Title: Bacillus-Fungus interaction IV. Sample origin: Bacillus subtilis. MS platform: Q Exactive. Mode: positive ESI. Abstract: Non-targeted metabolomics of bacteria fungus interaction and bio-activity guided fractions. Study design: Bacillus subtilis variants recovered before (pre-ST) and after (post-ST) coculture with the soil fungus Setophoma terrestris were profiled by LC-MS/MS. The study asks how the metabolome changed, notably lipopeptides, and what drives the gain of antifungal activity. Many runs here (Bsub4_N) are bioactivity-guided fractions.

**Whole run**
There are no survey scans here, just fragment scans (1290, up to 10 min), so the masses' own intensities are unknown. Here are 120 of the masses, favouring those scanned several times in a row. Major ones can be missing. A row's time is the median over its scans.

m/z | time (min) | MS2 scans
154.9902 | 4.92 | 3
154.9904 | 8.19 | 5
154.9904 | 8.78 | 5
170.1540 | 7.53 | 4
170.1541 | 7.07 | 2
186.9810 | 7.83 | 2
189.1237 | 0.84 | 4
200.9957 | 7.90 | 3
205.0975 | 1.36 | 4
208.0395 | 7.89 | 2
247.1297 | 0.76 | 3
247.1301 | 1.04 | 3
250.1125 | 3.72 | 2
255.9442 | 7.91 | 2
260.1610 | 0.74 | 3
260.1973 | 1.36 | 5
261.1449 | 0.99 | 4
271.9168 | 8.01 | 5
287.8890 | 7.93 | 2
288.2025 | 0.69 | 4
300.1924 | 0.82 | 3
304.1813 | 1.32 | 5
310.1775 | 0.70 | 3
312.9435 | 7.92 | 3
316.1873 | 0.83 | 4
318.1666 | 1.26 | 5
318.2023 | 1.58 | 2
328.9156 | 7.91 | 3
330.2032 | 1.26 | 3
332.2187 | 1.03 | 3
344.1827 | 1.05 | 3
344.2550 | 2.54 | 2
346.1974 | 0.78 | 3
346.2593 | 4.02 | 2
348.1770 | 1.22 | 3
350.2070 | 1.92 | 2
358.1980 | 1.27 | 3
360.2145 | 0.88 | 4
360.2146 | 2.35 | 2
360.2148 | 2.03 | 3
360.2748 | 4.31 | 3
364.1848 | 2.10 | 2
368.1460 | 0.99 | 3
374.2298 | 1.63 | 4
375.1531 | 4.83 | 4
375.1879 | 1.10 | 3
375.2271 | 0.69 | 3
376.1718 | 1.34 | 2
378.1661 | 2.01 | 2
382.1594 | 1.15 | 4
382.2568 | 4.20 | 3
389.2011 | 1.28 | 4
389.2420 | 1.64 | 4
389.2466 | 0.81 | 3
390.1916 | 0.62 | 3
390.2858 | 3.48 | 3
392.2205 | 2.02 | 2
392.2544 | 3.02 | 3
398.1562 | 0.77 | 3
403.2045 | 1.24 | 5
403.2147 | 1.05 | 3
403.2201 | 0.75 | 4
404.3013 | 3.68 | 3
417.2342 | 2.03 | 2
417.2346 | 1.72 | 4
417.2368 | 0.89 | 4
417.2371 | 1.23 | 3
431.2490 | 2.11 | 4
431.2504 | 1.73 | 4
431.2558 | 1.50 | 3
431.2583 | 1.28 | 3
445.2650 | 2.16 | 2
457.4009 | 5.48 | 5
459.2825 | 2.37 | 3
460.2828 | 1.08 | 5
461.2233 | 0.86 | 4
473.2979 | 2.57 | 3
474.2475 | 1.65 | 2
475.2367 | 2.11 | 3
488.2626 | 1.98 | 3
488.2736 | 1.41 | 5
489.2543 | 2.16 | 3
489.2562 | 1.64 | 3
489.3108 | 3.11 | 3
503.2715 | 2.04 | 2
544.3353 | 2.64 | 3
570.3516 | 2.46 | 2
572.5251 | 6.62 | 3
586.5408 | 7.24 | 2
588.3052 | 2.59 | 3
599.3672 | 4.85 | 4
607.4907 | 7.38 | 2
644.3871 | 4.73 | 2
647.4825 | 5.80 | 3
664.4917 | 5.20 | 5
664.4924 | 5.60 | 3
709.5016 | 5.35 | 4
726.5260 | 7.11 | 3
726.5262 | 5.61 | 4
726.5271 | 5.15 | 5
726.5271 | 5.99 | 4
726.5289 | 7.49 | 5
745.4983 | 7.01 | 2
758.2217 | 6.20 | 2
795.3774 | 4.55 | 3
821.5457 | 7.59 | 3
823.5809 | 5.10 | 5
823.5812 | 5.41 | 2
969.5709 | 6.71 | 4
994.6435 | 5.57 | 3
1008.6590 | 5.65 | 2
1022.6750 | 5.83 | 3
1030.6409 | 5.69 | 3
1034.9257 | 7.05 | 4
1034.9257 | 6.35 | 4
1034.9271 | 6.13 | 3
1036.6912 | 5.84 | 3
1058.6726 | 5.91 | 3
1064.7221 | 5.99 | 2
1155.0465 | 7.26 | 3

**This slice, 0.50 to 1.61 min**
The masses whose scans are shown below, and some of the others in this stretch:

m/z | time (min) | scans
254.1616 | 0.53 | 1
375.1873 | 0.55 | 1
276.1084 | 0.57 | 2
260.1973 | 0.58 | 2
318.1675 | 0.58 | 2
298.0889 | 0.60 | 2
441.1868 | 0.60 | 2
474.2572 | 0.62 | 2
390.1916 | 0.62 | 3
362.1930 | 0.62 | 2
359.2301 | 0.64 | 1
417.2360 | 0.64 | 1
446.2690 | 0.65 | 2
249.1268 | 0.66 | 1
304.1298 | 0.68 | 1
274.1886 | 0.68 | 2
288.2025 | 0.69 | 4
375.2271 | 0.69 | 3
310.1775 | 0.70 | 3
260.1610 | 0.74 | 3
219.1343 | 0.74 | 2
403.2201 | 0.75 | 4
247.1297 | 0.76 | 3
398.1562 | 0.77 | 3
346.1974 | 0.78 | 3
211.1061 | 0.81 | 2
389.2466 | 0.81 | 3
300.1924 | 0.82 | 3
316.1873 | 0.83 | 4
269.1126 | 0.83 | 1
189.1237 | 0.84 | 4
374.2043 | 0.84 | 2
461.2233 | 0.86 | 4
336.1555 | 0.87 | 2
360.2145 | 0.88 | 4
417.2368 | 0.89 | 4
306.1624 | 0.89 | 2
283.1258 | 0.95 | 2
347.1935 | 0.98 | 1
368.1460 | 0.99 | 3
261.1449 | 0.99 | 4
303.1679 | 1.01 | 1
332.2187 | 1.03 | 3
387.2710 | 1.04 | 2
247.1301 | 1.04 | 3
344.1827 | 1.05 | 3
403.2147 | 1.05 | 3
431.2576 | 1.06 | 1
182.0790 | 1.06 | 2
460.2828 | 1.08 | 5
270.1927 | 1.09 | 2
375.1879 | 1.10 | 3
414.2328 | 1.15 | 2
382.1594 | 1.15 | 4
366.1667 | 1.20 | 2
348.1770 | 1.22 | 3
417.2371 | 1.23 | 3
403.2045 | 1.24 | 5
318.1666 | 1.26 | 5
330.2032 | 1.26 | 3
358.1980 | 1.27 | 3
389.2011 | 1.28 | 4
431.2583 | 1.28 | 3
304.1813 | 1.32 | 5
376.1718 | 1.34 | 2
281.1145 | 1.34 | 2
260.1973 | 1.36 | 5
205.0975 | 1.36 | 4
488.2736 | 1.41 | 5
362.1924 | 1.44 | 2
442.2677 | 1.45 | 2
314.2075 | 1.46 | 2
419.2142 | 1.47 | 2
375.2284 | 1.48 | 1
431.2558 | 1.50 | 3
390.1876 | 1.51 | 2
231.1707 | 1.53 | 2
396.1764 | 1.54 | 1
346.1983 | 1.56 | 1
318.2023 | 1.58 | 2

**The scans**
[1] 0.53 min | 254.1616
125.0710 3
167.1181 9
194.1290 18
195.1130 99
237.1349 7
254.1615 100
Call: [M+H]+ of C11H19N5O2; a weak lead is Verpacamide A, NC(N)=NCCCC1NC(=O)C2CCCN2C1=O or something close to it. Likely class: Carboxylic acids and derivatives.
Assigned peaks: m/z 167.1181 C9H15N2O+ (C2H5N3O lost); m/z 194.1290 C10H16N3O+ (CH4N2O lost); m/z 195.1130 C10H15N2O2+ (CH5N3 lost); m/z 237.1349 C11H17N4O2+ (NH3 lost); m/z 254.1615 precursor

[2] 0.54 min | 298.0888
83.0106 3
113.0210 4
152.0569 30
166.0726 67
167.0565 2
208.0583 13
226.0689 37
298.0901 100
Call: Likely formula C11H17NO7 ([M+Na]+, ion C11H17NNaO7+).

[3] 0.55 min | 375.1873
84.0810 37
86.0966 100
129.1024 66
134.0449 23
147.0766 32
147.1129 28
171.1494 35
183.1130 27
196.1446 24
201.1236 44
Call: Likely formula C15H26N4O7 ([M+H]+, ion C15H27N4O7+).
Assigned peaks: m/z 84.0810 C5H10N+; m/z 86.0966 C5H12N+; m/z 129.1024 C6H13N2O+; m/z 134.0449 C4H8NO4+; m/z 147.0766 C5H11N2O3+; m/z 147.1129 C6H15N2O2+; m/z 171.1494 C9H19N2O+; m/z 183.1130 C9H15N2O2+; m/z 196.1446 C10H18N3O+; m/z 201.1236 C9H17N2O3+

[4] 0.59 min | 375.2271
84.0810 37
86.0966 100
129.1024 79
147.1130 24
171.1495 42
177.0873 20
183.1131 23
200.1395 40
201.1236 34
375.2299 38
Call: Formula candidates: C21H31N2O4+, score 0.50. The first would be C21H30N2O4 as [M+H]+. Under C21H31N2O4+: fragments: 201.1236 C9H17N2O3+, 183.1131 C9H15N2O2+, 177.0873 C6H13N2O4+, 171.1495 C9H19N2O+, 147.1130 C6H15N2O2+, 129.1024 C6H13N2O+, 86.0966 C5H12N+, 84.0810 C5H10N+. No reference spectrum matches.

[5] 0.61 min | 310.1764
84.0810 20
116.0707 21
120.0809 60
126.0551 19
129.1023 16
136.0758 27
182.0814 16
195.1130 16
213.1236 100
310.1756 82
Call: Tentative composition C15H24N3O4+.
Assigned peaks: m/z 84.0810 C5H10N+; m/z 116.0707 C5H10NO2+; m/z 120.0809 C8H10N+; m/z 126.0551 C6H8NO2+; m/z 129.1023 C6H13N2O+; m/z 136.0758 C8H10NO+; m/z 182.0814 C9H12NO3+; m/z 195.1130 C10H15N2O2+; m/z 213.1236 C10H17N2O3+ (C5H7NO lost); m/z 310.1756 precursor

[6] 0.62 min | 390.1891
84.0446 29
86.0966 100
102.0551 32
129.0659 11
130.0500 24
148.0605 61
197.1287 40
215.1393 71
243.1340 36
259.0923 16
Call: [M+H]+ of C16H27N3O8; a weak lead is Glu-Leu-Glu, CC(C)CC(NC(=O)C(N)CCC(=O)O)C(=O)NC(CCC(=O)O)C(=O)O or something close to it.
Assigned peaks: m/z 84.0446 C4H6NO+; m/z 86.0966 C5H12N+; m/z 102.0551 C4H8NO2+; m/z 129.0659 C5H9N2O2+; m/z 130.0500 C5H8NO3+; m/z 148.0605 C5H10NO4+; m/z 197.1287 C10H17N2O2+; m/z 215.1393 C10H19N2O3+; m/z 243.1340 C11H19N2O4+; m/z 259.0923 C10H15N2O6+

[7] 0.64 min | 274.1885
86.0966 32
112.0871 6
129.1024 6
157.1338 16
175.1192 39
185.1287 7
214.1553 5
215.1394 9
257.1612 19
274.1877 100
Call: Likely formula C11H23N5O3 ([M+H]+, ion C11H24N5O3+).
Assigned peaks: m/z 86.0966 C5H12N+; m/z 112.0871 C5H10N3+; m/z 129.1024 C6H13N2O+; m/z 157.1338 C8H17N2O+; m/z 175.1192 C6H15N4O2+ (C5H9NO lost); m/z 185.1287 C9H17N2O2+ (C2H7N3O lost); m/z 214.1553 C10H20N3O2+ (CH4N2O lost); m/z 215.1394 C10H19N2O3+ (CH5N3 lost); m/z 257.1612 C11H21N4O3+ (NH3 lost); m/z 274.1877 precursor

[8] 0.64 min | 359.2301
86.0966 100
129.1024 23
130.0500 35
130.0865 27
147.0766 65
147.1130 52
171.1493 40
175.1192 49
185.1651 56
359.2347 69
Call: Fragments with one fitting formula: 171.1493 C9H19N2O+, 147.1130 C6H15N2O2+, 147.0766 C5H11N2O3+, 130.0865 C6H12NO2+, 130.0500 C5H8NO3+, 129.1024 C6H13N2O+, 86.0966 C5H12N+. Formula: undetermined. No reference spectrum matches.

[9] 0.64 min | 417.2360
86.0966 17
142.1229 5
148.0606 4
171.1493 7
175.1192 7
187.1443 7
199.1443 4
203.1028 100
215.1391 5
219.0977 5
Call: Fragments with one fitting formula: 171.1493 C9H19N2O+, 142.1229 C8H16NO+, 86.0966 C5H12N+. Formula candidates: C18H33N4O7+, score 0.15. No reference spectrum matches.

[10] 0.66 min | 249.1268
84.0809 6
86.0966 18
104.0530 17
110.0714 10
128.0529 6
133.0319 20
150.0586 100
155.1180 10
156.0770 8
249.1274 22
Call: Likely formula C10H20N2O3S ([M+H]+, ion C10H21N2O3S+).
Assigned peaks: m/z 84.0809 C5H10N+; m/z 86.0966 C5H12N+; m/z 104.0530 C4H10NS+; m/z 128.0529 C6H10NS+; m/z 133.0319 C5H9O2S+; m/z 150.0586 C5H12NO2S+ (C5H9NO lost); m/z 155.1180 C8H15N2O+ (C2H6O2S lost); m/z 249.1274 precursor

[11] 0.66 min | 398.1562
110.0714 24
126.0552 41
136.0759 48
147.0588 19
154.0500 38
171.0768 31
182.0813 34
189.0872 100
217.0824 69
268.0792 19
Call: Likely formula C17H23N3O8 ([M+H]+, ion C17H24N3O8+).
Assigned peaks: m/z 110.0714 C5H8N3+; m/z 126.0552 C6H8NO2+; m/z 136.0759 C8H10NO+; m/z 154.0500 C7H8NO3+; m/z 171.0768 C7H11N2O3+; m/z 182.0813 C9H12NO3+; m/z 189.0872 C7H13N2O4+; m/z 217.0824 C8H13N2O5+
Possible structures for C17H23N3O8 [M+H]+ (probability): 0.49 Ser-Glu-Tyr, NC(CO)C(=O)NC(CCC(=O)O)C(=O)NC(Cc1ccc(O)cc1)C(=O)O; 0.51 something else

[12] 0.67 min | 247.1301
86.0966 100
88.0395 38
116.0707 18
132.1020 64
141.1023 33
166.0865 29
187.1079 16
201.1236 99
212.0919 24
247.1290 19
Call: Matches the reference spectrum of aspartylleucine. Formula C10H18N2O5, ion [M+H]+, structure CC(C)CC(NC(=O)C(N)CC(=O)O)C(=O)O. No standard was run, so an isomer is possible.
Assigned peaks: m/z 86.0966 C5H12N+; m/z 88.0395 C3H6NO2+; m/z 116.0707 C5H10NO2+; m/z 132.1020 C6H14NO2+; m/z 141.1023 C7H13N2O+; m/z 166.0865 C9H12NO2+; m/z 187.1079 C8H15N2O3+ (C2H4O2 lost); m/z 201.1236 C9H17N2O3+ (CH2O2 lost); m/z 212.0919 C10H14NO4+ (H2O + NH3 lost); m/z 247.1290 precursor

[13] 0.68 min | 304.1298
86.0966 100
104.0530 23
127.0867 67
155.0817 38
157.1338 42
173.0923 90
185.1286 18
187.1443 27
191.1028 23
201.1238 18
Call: Formula candidates: C15H18N3O4+, score 0.83. The first would be C15H17N3O4 as [M+H]+. Under C15H18N3O4+: assigned product ions: 173.0923 C7H13N2O3+, 155.0817 C7H11N2O2+, 127.0867 C6H11N2O+, 86.0966 C5H12N+. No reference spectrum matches.

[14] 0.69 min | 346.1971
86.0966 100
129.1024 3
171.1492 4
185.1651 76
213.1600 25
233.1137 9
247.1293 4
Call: Likely formula C15H27N3O6 ([M+H]+, ion C15H28N3O6+).
Assigned peaks: m/z 86.0966 C5H12N+; m/z 185.1651 C10H21N2O+; m/z 213.1600 C11H21N2O2+; m/z 233.1137 C9H17N2O5+

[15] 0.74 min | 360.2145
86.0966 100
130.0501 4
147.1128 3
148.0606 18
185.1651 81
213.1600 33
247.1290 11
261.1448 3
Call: Likely formula C16H29N3O6 ([M+H]+, ion C16H30N3O6+). Likely class: Polypeptides.
Assigned peaks: m/z 86.0966 C5H12N+; m/z 148.0606 C5H10NO4+; m/z 185.1651 C10H21N2O+; m/z 213.1600 C11H21N2O2+; m/z 247.1290 C10H19N2O5+
Possible structures for C16H29N3O6 [M+H]+ (probability): 0.18 Leu-Val-Glu, CC(C)CC(N)C(=O)NC(C(=O)NC(CCC(=O)O)C(=O)O)C(C)C; 0.09 Ile-Val-Glu, CCC(C)C(N)C(=O)NC(C(=O)NC(CCC(=O)O)C(=O)O)C(C)C; 0.04 Val-Leu-Glu, CC(C)CC(NC(=O)C(N)C(C)C)C(=O)NC(CCC(=O)O)C(=O)O; 0.69 something else

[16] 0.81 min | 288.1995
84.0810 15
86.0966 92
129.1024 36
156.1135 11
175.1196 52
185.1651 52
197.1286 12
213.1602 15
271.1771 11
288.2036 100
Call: Fragments with one fitting formula: 86.0966 C5H12N+, 84.0810 C5H10N+. Formula: undetermined. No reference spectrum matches.

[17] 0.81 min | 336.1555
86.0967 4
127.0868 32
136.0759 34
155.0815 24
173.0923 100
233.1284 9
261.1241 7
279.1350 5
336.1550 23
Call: [M+H]+ of C16H21N3O5; a weak lead is Gly-Pro-Tyr, NCC(=O)N1CCCC1C(=O)NC(Cc1ccc(O)cc1)C(=O)O or something close to it.
Assigned peaks: m/z 127.0868 C6H11N2O+; m/z 136.0759 C8H10NO+; m/z 155.0815 C7H11N2O2+; m/z 173.0923 C7H13N2O3+; m/z 233.1284 C13H17N2O2+; m/z 261.1241 C14H17N2O3+ (C2H5NO2 lost); m/z 279.1350 C14H19N2O4+ (C2H3NO lost); m/z 336.1550 precursor

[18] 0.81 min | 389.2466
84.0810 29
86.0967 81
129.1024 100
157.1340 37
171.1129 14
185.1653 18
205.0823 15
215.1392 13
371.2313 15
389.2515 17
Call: Tentative composition C22H33N2O4+.
Assigned peaks: m/z 84.0810 C5H10N+; m/z 86.0967 C5H12N+; m/z 129.1024 C6H13N2O+; m/z 157.1340 C8H17N2O+; m/z 171.1129 C8H15N2O2+; m/z 185.1653 C10H21N2O+; m/z 215.1392 C10H19N2O3+

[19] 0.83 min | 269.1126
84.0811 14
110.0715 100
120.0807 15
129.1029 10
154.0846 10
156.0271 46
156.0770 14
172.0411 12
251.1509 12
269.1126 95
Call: Elutes with scan 12, and the two masses fit one molecule, C10H18N2O5, as [M+H]+ there and [M+Na]+ here. So this ion is probably C10H18N2NaO5+.

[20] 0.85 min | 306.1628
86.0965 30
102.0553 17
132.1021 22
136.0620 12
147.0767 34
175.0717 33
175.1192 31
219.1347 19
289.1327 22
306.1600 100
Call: Fragments with one fitting formula: 132.1021 C6H14NO2+, 102.0553 C4H8NO2+, 86.0965 C5H12N+. Formula: undetermined. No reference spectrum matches.

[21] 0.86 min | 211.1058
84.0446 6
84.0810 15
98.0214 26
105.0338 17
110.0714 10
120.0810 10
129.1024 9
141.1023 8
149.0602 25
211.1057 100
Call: Tentative composition C8H16N2NaO3+.
Assigned peaks: m/z 84.0446 C4H6NO+; m/z 84.0810 C5H10N+; m/z 98.0214 C2H5NNaO2+; m/z 105.0338 C7H5O+; m/z 120.0810 C8H10N+; m/z 129.1024 C6H13N2O+ (C2H3NaO2 lost); m/z 141.1023 C7H13N2O+ (CH3NaO2 lost); m/z 211.1057 precursor

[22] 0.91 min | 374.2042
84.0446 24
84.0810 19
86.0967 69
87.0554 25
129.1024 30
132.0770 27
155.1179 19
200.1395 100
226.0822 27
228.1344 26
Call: Likely formula C15H27N5O6 ([M+H]+, ion C15H28N5O6+).
Assigned peaks: m/z 84.0446 C4H6NO+; m/z 84.0810 C5H10N+; m/z 86.0967 C5H12N+; m/z 87.0554 C3H7N2O+; m/z 129.1024 C6H13N2O+; m/z 132.0770 C4H10N3O2+; m/z 155.1179 C8H15N2O+; m/z 200.1395 C9H18N3O2+; m/z 226.0822 C9H12N3O4+; m/z 228.1344 C10H18N3O3+
Possible structures for C15H27N5O6 [M+H]+ (probability): 0.06 Asn-Ile-Gln, CCC(C)C(NC(=O)C(N)CC(N)=O)C(=O)NC(CCC(N)=O)C(=O)O; 0.05 Asn-Leu-Gln, CC(C)CC(NC(=O)C(N)CC(N)=O)C(=O)NC(CCC(N)=O)C(=O)O; 0.03 Leu-Asn-Gln, CC(C)CC(N)C(=O)NC(CC(N)=O)C(=O)NC(CCC(N)=O)C(=O)O; 0.86 something else

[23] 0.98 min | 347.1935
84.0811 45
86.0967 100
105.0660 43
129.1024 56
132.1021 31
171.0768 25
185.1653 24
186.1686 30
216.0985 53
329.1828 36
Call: Likely formula C14H26N4O6 ([M+H]+, ion C14H27N4O6+).
Assigned peaks: m/z 84.0811 C5H10N+; m/z 86.0967 C5H12N+; m/z 105.0660 C3H9N2O2+; m/z 129.1024 C6H13N2O+; m/z 132.1021 C6H14NO2+; m/z 171.0768 C7H11N2O3+; m/z 185.1653 C10H21N2O+; m/z 216.0985 C8H14N3O4+; m/z 329.1828 C14H25N4O5+ (H2O lost)

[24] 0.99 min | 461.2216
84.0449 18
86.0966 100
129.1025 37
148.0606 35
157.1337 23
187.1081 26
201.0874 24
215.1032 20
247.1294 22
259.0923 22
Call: Likely formula C19H32N4O9 ([M+H]+, ion C19H33N4O9+). Likely class: Polypeptides.
Assigned peaks: m/z 84.0449 C4H6NO+; m/z 86.0966 C5H12N+; m/z 129.1025 C6H13N2O+; m/z 148.0606 C5H10NO4+; m/z 157.1337 C8H17N2O+; m/z 187.1081 C8H15N2O3+; m/z 201.0874 C8H13N2O4+; m/z 215.1032 C9H15N2O4+; m/z 247.1294 C10H19N2O5+; m/z 259.0923 C10H15N2O6+

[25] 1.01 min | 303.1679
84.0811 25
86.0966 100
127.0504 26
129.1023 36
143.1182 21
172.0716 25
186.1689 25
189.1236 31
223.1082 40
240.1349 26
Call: Likely formula C12H22N4O5 ([M+H]+, ion C12H23N4O5+).
Assigned peaks: m/z 84.0811 C5H10N+; m/z 86.0966 C5H12N+; m/z 127.0504 C5H7N2O2+; m/z 129.1023 C6H13N2O+; m/z 143.1182 C7H15N2O+; m/z 172.0716 C6H10N3O3+; m/z 189.1236 C8H17N2O3+; m/z 223.1082 C11H15N2O3+; m/z 240.1349 C11H18N3O3+ (CH5NO2 lost)
Possible structures for C12H22N4O5 [M+H]+ (probability): 0.11 Asn-Gly-Ile, CCC(C)C(NC(=O)CNC(=O)C(N)CC(N)=O)C(=O)O; 0.06 Asn-Gly-Leu, CC(C)CC(NC(=O)CNC(=O)C(N)CC(N)=O)C(=O)O; 0.83 something else

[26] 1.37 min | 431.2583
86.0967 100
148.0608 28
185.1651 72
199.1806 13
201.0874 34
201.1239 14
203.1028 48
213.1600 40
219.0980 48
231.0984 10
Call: Formula candidates: C21H39N2O5S+, score 0.62. The first would be C21H38N2O5S as [M+H]+. Under C21H39N2O5S+: peaks explained: 231.0984 C9H15N2O5+, 219.0980 C8H15N2O5+, 213.1600 C11H21N2O2+, 203.1028 C8H15N2O4+, 201.1239 C9H17N2O3+, 201.0874 C8H13N2O4+, 199.1806 C11H23N2O+, 185.1651 C10H21N2O+, 148.0608 C5H10NO4+, 86.0967 C5H12N+. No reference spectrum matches.

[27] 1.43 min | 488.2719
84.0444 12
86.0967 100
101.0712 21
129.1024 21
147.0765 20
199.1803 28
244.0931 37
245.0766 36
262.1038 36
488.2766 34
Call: Likely formula C21H37N5O8 ([M+H]+, ion C21H38N5O8+).
Assigned peaks: m/z 84.0444 C4H6NO+; m/z 86.0967 C5H12N+; m/z 101.0712 C4H9N2O+; m/z 129.1024 C6H13N2O+; m/z 147.0765 C5H11N2O3+; m/z 199.1803 C11H23N2O+; m/z 244.0931 C9H14N3O5+; m/z 245.0766 C9H13N2O6+; m/z 262.1038 C9H16N3O6+; m/z 488.2766 precursor

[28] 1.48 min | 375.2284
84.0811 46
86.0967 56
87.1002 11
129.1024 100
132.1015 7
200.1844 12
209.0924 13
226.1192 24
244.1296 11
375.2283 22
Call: Ion C21H31N2O4+; neutral C21H30N2O4, RDBE 8; structure open.
Assigned peaks: m/z 84.0811 C5H10N+; m/z 86.0967 C5H12N+; m/z 129.1024 C6H13N2O+; m/z 132.1015 C6H14NO2+; m/z 209.0924 C10H13N2O3+; m/z 226.1192 C12H18O4+•; m/z 375.2283 precursor

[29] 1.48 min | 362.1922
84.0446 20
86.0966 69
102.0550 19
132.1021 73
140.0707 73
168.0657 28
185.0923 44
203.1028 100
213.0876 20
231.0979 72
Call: Likely formula C15H27N3O7 ([M+H]+, ion C15H28N3O7+).
Assigned peaks: m/z 84.0446 C4H6NO+; m/z 86.0966 C5H12N+; m/z 102.0550 C4H8NO2+; m/z 132.1021 C6H14NO2+; m/z 140.0707 C7H10NO2+; m/z 168.0657 C8H10NO3+; m/z 185.0923 C8H13N2O3+; m/z 203.1028 C8H15N2O4+; m/z 213.0876 C9H13N2O4+; m/z 231.0979 C9H15N2O5+
Possible structures for C15H27N3O7 [M+H]+ (probability): 0.07 Glu-Thr-Leu, CC(C)CC(NC(=O)C(NC(=O)C(N)CCC(=O)O)C(C)O)C(=O)O; 0.04 Glu-Thr-Ile, CCC(C)C(NC(=O)C(NC(=O)C(N)CCC(=O)O)C(C)O)C(=O)O; 0.89 something else

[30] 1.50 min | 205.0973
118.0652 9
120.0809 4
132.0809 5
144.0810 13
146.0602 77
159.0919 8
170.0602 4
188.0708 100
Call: Level 2: Tryptophan | C11H12N2O2 | [M+H]+ | NC(Cc1c[nH]c2ccccc12)C(=O)O Alternative with the same formula: O=C(O)CNCc1c[nH]c2ccccc12.
Assigned peaks: m/z 118.0652 C8H8N+ (C3H5NO2 lost); m/z 132.0809 C9H10N+ (C2H3NO2 lost); m/z 144.0810 C10H10N+ (CH3NO2 lost); m/z 146.0602 C9H8NO+ (C2H5NO lost); m/z 159.0919 C10H11N2+ (CH2O2 lost); m/z 170.0602 C11H8NO+ (H2O + NH3 lost); m/z 188.0708 C11H10NO2+ (NH3 lost)

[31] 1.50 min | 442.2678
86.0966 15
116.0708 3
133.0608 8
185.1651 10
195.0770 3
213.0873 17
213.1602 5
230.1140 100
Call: Likely formula C20H35N5O6 ([M+H]+, ion C20H36N5O6+).
Assigned peaks: m/z 86.0966 C5H12N+; m/z 133.0608 C4H9N2O3+; m/z 185.1651 C10H21N2O+; m/z 213.0873 C9H13N2O4+; m/z 213.1602 C11H21N2O2+; m/z 230.1140 C9H16N3O4+
Possible structures for C20H35N5O6 [M+H]+ (probability): 0.10 CCC(C)C(N)C(=O)NC(C(=O)N1CCCC1C(=O)NC(CC(N)=O)C(=O)O)C(C)C (in silico); 0.07 CC(C)CC(N)C(=O)NC(C(=O)N1CCCC1C(=O)NC(CC(N)=O)C(=O)O)C(C)C (in silico); 0.83 something else

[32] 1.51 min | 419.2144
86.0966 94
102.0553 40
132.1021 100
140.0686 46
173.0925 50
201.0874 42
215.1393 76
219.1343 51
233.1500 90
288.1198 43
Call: Likely formula C17H30N4O8 ([M+H]+, ion C17H31N4O8+).
Assigned peaks: m/z 86.0966 C5H12N+; m/z 102.0553 C4H8NO2+; m/z 132.1021 C6H14NO2+; m/z 140.0686 C5H8N4O+•; m/z 173.0925 C7H13N2O3+; m/z 201.0874 C8H13N2O4+; m/z 215.1393 C10H19N2O3+; m/z 219.1343 C9H19N2O4+; m/z 233.1500 C10H21N2O4+; m/z 288.1198 C11H18N3O6+

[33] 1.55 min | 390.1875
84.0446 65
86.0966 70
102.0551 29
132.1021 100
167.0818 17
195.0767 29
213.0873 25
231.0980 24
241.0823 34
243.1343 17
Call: [M+H]+ of C16H27N3O8; a weak lead is Glu-Glu-Leu, CC(C)CC(NC(=O)C(CCC(=O)O)NC(=O)C(N)CCC(=O)O)C(=O)O or something close to it.
Assigned peaks: m/z 84.0446 C4H6NO+; m/z 86.0966 C5H12N+; m/z 102.0551 C4H8NO2+; m/z 132.1021 C6H14NO2+; m/z 167.0818 C8H11N2O2+; m/z 195.0767 C9H11N2O3+; m/z 213.0873 C9H13N2O4+; m/z 231.0980 C9H15N2O5+; m/z 241.0823 C10H13N2O5+; m/z 243.1343 C11H19N2O4+
Possible structures for C16H27N3O8 [M+H]+ (probability): 0.34 Glu-Glu-Leu, CC(C)CC(NC(=O)C(CCC(=O)O)NC(=O)C(N)CCC(=O)O)C(=O)O; 0.10 Glu-Glu-Ile, CCC(C)C(NC(=O)C(CCC(=O)O)NC(=O)C(N)CCC(=O)O)C(=O)O; 0.56 something else

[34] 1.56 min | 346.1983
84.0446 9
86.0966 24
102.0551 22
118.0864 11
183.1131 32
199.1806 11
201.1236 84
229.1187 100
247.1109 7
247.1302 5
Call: Likely formula C15H27N3O6 ([M+H]+, ion C15H28N3O6+).
Assigned peaks: m/z 84.0446 C4H6NO+; m/z 86.0966 C5H12N+; m/z 102.0551 C4H8NO2+; m/z 118.0864 C5H12NO2+; m/z 183.1131 C9H15N2O2+; m/z 199.1806 C11H23N2O+; m/z 201.1236 C9H17N2O3+; m/z 229.1187 C10H17N2O4+; m/z 247.1302 C10H19N2O5+ (C5H9NO lost)
Possible structures for C15H27N3O6 [M+H]+ (probability): 0.16 Leu-Asp-Val, CC(C)CC(N)C(=O)NC(CC(=O)O)C(=O)NC(C(=O)O)C(C)C; 0.06 Ile-Asp-Val, CCC(C)C(N)C(=O)NC(CC(=O)O)C(=O)NC(C(=O)O)C(C)C; 0.05 Glu-Val-Val, CC(C)C(NC(=O)C(NC(=O)C(N)CCC(=O)O)C(C)C)C(=O)O; 0.04 Asp-Leu-Val, CC(C)CC(NC(=O)C(N)CC(=O)O)C(=O)NC(C(=O)O)C(C)C; 0.69 something else

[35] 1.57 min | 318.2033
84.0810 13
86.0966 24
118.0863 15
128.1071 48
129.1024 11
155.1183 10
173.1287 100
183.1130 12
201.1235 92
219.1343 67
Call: Likely formula C14H27N3O5 ([M+H]+, ion C14H28N3O5+).
Assigned peaks: m/z 84.0810 C5H10N+; m/z 86.0966 C5H12N+; m/z 118.0863 C5H12NO2+; m/z 128.1071 C7H14NO+; m/z 129.1024 C6H13N2O+; m/z 155.1183 C8H15N2O+; m/z 173.1287 C8H17N2O2+; m/z 183.1130 C9H15N2O2+; m/z 201.1235 C9H17N2O3+; m/z 219.1343 C9H19N2O4+ (C5H9NO lost)
Possible structures for C14H27N3O5 [M+H]+ (probability): 0.24 Val-Thr-Val, CC(C)C(N)C(=O)NC(C(=O)NC(C(=O)O)C(C)C)C(C)O; 0.76 something else

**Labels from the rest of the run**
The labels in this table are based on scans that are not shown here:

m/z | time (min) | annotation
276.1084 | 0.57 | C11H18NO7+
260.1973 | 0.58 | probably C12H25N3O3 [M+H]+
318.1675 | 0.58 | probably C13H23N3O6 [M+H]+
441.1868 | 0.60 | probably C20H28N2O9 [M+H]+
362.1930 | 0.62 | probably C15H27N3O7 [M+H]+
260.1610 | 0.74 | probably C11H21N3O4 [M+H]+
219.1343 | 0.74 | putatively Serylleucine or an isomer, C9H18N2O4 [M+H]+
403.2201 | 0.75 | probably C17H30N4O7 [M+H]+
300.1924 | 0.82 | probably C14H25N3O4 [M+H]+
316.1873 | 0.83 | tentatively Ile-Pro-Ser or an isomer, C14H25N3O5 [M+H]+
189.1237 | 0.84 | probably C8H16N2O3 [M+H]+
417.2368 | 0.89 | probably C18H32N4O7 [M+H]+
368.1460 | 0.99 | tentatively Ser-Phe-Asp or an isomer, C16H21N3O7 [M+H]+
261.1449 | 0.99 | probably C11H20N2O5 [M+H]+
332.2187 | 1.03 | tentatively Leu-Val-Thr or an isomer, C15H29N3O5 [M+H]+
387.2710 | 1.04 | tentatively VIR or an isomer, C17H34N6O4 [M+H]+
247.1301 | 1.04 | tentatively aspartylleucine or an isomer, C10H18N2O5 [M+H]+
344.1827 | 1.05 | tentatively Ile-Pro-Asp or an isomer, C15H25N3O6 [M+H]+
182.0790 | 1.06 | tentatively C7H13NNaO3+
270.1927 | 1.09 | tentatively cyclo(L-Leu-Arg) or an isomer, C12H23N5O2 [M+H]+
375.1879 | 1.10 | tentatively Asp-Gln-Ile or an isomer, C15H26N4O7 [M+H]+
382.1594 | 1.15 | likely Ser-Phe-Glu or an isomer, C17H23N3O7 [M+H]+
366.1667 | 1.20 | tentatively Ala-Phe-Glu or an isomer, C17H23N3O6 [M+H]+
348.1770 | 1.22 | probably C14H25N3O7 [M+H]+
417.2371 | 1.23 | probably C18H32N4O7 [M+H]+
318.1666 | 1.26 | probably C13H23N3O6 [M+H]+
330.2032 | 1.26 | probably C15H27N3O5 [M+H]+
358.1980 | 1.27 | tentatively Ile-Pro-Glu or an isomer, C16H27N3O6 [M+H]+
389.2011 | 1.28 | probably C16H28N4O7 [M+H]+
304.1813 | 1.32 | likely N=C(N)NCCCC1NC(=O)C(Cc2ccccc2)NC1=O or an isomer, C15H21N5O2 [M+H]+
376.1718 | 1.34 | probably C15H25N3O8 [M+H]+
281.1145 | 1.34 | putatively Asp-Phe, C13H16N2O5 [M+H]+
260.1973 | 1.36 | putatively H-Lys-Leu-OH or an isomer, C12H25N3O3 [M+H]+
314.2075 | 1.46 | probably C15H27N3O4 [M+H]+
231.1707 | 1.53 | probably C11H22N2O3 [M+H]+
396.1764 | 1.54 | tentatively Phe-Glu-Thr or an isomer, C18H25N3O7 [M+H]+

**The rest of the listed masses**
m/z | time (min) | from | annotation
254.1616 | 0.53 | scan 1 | tentatively Verpacamide A or an isomer, C11H19N5O2 [M+H]+
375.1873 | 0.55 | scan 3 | probably C15H26N4O7 [M+H]+
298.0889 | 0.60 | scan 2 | probably C11H17NO7 [M+Na]+
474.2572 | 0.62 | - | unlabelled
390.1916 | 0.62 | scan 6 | tentatively Glu-Leu-Glu or an isomer, C16H27N3O8 [M+H]+
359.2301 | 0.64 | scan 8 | unlabelled
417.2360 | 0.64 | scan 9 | unlabelled
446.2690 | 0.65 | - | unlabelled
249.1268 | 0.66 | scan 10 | probably C10H20N2O3S [M+H]+
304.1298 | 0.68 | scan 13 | unlabelled
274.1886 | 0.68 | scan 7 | probably C11H23N5O3 [M+H]+
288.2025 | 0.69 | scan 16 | unlabelled
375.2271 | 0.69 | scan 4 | unlabelled
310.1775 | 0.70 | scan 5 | tentatively C15H24N3O4+
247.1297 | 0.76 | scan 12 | putatively aspartylleucine or an isomer, C10H18N2O5 [M+H]+
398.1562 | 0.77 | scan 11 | probably C17H23N3O8 [M+H]+
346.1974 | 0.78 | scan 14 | probably C15H27N3O6 [M+H]+
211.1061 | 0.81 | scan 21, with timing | probably [M+Na]+ of the molecule that gives 189.1237 (C8H16N2O3)
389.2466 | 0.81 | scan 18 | tentatively C22H33N2O4+
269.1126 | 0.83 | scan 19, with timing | probably [M+Na]+ of the molecule that gives 247.1297 (putatively aspartylleucine or an isomer)
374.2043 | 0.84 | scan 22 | probably C15H27N5O6 [M+H]+
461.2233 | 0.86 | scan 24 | probably C19H32N4O9 [M+H]+
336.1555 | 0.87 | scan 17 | tentatively Gly-Pro-Tyr or an isomer, C16H21N3O5 [M+H]+
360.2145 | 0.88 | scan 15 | probably C16H29N3O6 [M+H]+
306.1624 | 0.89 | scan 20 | unlabelled
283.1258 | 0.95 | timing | probably [M+Na]+ of the molecule that gives 261.1449 (C11H20N2O5)
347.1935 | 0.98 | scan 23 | probably C14H26N4O6 [M+H]+
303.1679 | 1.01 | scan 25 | probably C12H22N4O5 [M+H]+
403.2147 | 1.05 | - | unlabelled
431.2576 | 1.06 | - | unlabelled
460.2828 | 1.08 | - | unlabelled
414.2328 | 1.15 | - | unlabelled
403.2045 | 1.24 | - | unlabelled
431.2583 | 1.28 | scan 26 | unlabelled
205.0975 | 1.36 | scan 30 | putatively Tryptophan or an isomer, C11H12N2O2 [M+H]+
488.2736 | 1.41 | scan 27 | probably C21H37N5O8 [M+H]+
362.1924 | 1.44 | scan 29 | probably C15H27N3O7 [M+H]+
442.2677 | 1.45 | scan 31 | probably C20H35N5O6 [M+H]+
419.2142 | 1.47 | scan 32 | probably C17H30N4O8 [M+H]+
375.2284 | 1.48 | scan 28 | C21H31N2O4+
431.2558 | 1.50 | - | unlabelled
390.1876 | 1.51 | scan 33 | tentatively Glu-Glu-Leu or an isomer, C16H27N3O8 [M+H]+
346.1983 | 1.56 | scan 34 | probably C15H27N3O6 [M+H]+
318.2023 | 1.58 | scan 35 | probably C14H27N3O5 [M+H]+

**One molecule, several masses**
- At 0.76 min, 2 masses probably come from one molecule, putatively aspartylleucine or an isomer (C10H18N2O5): 247.1297 [M+H]+ and 269.1126 [M+Na]+.
- At 0.84 min, 2 masses probably come from one molecule, C8H16N2O3: 189.1237 [M+H]+ and 211.1061 [M+Na]+.
- At 0.99 min, 2 masses probably come from one molecule, C11H20N2O5: 261.1449 [M+H]+ and 283.1258 [M+Na]+.